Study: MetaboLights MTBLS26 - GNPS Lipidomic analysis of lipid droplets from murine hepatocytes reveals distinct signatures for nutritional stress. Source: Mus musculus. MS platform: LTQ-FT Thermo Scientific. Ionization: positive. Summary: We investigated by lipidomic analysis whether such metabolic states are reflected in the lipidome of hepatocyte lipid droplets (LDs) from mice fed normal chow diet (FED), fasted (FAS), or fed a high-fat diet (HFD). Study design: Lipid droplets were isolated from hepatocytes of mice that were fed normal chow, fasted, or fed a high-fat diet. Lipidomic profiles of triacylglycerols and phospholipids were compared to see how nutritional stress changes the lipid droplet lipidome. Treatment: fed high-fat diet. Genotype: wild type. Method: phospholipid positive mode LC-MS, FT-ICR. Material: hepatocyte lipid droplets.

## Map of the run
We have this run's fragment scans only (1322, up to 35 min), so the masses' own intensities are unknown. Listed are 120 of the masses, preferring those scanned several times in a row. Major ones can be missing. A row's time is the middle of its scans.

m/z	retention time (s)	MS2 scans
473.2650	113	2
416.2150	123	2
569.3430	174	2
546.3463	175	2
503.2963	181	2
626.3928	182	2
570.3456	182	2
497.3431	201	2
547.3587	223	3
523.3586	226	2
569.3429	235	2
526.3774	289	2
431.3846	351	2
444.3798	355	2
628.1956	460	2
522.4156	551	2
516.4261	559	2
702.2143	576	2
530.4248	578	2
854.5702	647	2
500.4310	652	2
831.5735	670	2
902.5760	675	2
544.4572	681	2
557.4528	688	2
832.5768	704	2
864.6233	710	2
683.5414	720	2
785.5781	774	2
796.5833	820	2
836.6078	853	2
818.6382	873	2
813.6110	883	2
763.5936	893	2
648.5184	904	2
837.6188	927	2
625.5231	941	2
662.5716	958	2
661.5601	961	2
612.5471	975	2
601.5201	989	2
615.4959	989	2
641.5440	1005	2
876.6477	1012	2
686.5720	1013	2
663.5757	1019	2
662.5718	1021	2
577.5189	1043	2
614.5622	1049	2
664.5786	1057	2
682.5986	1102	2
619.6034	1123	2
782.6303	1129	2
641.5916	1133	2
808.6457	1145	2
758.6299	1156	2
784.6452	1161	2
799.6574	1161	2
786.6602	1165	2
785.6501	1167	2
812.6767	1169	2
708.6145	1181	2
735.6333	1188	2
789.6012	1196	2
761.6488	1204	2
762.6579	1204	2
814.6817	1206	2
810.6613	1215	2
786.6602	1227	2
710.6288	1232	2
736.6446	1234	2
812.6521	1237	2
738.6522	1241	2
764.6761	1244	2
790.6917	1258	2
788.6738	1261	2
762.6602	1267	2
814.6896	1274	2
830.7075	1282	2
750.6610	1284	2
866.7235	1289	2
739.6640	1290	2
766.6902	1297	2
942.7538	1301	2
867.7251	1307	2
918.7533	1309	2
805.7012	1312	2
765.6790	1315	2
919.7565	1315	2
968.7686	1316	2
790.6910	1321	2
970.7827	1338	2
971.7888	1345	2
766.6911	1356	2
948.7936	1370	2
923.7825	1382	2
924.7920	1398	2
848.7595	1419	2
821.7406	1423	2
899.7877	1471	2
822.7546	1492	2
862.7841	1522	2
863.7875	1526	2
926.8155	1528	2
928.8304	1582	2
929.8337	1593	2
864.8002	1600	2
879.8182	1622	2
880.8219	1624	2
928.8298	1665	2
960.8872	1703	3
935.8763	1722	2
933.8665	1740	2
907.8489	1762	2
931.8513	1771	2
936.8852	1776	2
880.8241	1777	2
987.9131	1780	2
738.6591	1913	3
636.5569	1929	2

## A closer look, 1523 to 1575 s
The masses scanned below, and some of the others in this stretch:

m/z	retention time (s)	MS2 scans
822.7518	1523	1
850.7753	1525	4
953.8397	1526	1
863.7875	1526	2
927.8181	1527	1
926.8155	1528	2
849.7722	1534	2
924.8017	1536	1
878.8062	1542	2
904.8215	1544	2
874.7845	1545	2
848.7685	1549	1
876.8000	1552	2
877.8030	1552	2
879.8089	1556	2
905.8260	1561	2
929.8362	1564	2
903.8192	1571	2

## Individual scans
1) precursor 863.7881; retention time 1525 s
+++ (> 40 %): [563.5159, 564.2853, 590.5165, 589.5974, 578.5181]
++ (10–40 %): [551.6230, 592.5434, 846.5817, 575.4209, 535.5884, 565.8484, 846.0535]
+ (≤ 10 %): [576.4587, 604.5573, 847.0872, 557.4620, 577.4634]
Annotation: Ion formula probably C54H104NO6+. What was isolated is the M+1 isotope of that ion.

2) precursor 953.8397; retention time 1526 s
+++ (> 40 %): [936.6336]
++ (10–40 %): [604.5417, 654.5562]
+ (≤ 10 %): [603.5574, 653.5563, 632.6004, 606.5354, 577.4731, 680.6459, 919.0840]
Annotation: Ion formula probably C61H110NO6+. What was isolated is the M+1 isotope of that ion.

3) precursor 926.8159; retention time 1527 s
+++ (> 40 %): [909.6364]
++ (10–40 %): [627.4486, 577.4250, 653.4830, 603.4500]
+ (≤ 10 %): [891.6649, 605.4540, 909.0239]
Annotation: Ion formula probably C59H108NO6+. Much of the strong signal is not assigned to this ion.

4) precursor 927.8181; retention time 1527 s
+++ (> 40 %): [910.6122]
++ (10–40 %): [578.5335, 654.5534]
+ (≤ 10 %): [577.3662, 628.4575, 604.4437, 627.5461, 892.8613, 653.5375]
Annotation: Ion formula probably C59H108NO6+. What was isolated is the M+1 isotope of that ion.

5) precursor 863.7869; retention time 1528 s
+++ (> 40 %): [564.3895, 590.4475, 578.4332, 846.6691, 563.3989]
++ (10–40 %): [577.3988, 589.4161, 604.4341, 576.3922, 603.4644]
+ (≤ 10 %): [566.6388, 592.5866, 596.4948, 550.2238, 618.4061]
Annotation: Ion formula probably C54H104NO6+. What was isolated is the M+1 isotope of that ion.

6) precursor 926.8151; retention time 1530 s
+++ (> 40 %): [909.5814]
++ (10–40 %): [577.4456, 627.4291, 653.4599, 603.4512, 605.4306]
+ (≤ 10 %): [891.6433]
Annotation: Ion formula probably C59H108NO6+. A better scan would help confirm this. Much of the strong signal is not assigned to this ion.

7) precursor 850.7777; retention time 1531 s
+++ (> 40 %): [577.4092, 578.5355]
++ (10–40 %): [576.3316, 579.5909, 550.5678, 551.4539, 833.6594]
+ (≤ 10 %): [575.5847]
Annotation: Ion formula probably C53H102NO6+. What was isolated is the M+2 isotope of that ion.

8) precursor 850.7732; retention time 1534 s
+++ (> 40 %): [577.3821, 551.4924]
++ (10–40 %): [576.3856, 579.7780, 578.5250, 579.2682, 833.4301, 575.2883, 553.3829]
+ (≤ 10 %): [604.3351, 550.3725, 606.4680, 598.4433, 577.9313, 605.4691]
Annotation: Ion formula probably C53H102NO6+. What was isolated is the M+2 isotope of that ion.

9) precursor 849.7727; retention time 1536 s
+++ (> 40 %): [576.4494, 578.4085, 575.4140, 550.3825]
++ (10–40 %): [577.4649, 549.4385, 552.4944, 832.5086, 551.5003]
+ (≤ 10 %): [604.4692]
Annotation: Ion formula probably C53H102NO6+. What was isolated is the M+1 isotope of that ion.

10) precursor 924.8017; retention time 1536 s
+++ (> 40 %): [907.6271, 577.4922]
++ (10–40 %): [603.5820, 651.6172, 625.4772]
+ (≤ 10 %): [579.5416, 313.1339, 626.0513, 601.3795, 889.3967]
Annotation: Ion formula probably C59H106NO6+. Estimated probability 0.74.
Assigned peaks: 625.4772 C40H65O5+; 603.5820 C44H75+; 577.4922 C40H65O2+

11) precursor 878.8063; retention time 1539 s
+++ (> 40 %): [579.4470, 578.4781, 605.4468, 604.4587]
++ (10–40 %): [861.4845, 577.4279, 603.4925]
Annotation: Ion formula probably C55H106NO6+. What was isolated is the M+2 isotope of that ion.

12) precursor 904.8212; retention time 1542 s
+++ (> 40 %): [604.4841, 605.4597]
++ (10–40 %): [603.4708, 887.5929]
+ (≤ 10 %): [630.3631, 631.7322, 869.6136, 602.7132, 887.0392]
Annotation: Ion formula probably C57H108NO6+. What was isolated is the M+2 isotope of that ion.

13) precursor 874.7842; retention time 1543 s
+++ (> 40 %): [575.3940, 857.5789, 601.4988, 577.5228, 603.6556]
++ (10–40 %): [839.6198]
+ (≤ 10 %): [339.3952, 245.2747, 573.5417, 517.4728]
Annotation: Ion formula probably C55H104NO6+. A better scan would help confirm this. Much of the strong signal is not assigned to this ion.

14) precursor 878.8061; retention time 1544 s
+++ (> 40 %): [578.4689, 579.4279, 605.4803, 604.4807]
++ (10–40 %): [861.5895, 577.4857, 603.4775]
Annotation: Ion formula probably C55H106NO6+. What was isolated is the M+2 isotope of that ion.

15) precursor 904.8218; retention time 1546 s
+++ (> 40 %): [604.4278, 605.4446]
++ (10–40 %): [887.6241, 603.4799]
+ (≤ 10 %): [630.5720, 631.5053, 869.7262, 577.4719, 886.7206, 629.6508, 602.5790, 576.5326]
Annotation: Ion formula probably C57H108NO6+. What was isolated is the M+2 isotope of that ion.

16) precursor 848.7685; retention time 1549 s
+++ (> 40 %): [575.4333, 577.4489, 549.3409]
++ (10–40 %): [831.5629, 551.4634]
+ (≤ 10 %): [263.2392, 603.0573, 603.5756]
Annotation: Composition C53H102NO6+; not identified further. A better scan would help confirm this. Much of the strong signal is not assigned to this ion.

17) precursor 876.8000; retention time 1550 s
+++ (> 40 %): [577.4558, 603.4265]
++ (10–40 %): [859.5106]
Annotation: Ion formula probably C55H106NO6+. Much of the strong signal is not assigned to this ion.

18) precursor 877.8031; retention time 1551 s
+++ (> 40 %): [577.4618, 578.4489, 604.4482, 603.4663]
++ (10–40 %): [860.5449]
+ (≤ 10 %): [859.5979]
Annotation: Ion formula probably C55H106NO6+. What was isolated is the M+1 isotope of that ion.

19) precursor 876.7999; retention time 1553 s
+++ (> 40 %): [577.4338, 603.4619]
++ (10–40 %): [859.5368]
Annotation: Ion formula probably C55H106NO6+. Much of the strong signal is not assigned to this ion.

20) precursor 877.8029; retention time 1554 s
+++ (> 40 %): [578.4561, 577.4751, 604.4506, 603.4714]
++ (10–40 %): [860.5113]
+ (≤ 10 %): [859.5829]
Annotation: Ion formula probably C55H106NO6+. What was isolated is the M+1 isotope of that ion. Estimated probability 0.54.

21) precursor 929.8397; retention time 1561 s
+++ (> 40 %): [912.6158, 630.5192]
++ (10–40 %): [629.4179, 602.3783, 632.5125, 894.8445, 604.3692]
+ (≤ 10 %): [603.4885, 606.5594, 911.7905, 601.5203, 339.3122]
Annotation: Ion formula probably C59H110NO6+. What was isolated is the M+1 isotope of that ion.

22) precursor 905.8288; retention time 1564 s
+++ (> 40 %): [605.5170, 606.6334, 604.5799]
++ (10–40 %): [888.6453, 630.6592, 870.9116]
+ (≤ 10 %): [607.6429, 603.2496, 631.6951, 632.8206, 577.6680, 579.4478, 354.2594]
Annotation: Ion formula probably C57H110NO6+.

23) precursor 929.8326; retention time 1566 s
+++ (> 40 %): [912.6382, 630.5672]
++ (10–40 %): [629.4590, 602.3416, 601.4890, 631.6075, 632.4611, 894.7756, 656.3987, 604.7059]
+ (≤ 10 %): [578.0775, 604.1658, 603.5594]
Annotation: Ion formula probably C63H109O4+. Much of the strong signal is not assigned to this ion.

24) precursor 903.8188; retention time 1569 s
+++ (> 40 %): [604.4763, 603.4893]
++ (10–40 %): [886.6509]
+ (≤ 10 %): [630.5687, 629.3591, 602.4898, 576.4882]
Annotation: Ion formula probably C57H108NO6+. What was isolated is the M+1 isotope of that ion.

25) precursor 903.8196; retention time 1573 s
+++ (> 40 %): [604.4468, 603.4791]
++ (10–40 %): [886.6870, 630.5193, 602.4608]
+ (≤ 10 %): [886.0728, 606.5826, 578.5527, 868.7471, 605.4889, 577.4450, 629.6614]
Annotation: Ion formula probably C57H108NO6+. What was isolated is the M+1 isotope of that ion.

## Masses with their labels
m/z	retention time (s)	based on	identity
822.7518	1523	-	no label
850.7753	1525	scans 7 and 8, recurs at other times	perhaps an isotope peak of C53H102NO6+ (perhaps background, or a peak's tail)
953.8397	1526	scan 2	perhaps an isotope peak of C61H110NO6+
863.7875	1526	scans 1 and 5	perhaps an isotope peak of C54H104NO6+
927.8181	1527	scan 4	perhaps an isotope peak of C59H108NO6+
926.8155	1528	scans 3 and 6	tentatively C59H108NO6+ (the spectrum may be mixed)
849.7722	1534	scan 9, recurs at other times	perhaps an isotope peak of C53H102NO6+ (perhaps background, or a peak's tail)
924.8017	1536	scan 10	tentatively C59H106NO6+
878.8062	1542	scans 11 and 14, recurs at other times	perhaps an isotope peak of C55H106NO6+ (perhaps background, or a peak's tail)
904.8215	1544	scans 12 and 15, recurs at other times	perhaps an isotope peak of C57H108NO6+ (perhaps background, or a peak's tail)
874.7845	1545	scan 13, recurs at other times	tentatively C55H104NO6+ (the spectrum may be mixed) (perhaps background, or a peak's tail)
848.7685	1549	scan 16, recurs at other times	probably C53H102NO6+ (the spectrum may be mixed) (perhaps background, or a peak's tail)
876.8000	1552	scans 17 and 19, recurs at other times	tentatively C55H106NO6+ (the spectrum may be mixed) (perhaps background, or a peak's tail)
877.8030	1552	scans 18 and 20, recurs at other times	perhaps an isotope peak of C55H106NO6+ (perhaps background, or a peak's tail)
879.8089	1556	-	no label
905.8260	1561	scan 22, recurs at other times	perhaps an isotope peak of C57H110NO6+ (perhaps background, or a peak's tail)
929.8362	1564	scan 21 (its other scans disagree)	perhaps an isotope peak of C59H110NO6+
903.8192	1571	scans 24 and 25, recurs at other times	perhaps an isotope peak of C57H108NO6+ (perhaps background, or a peak's tail)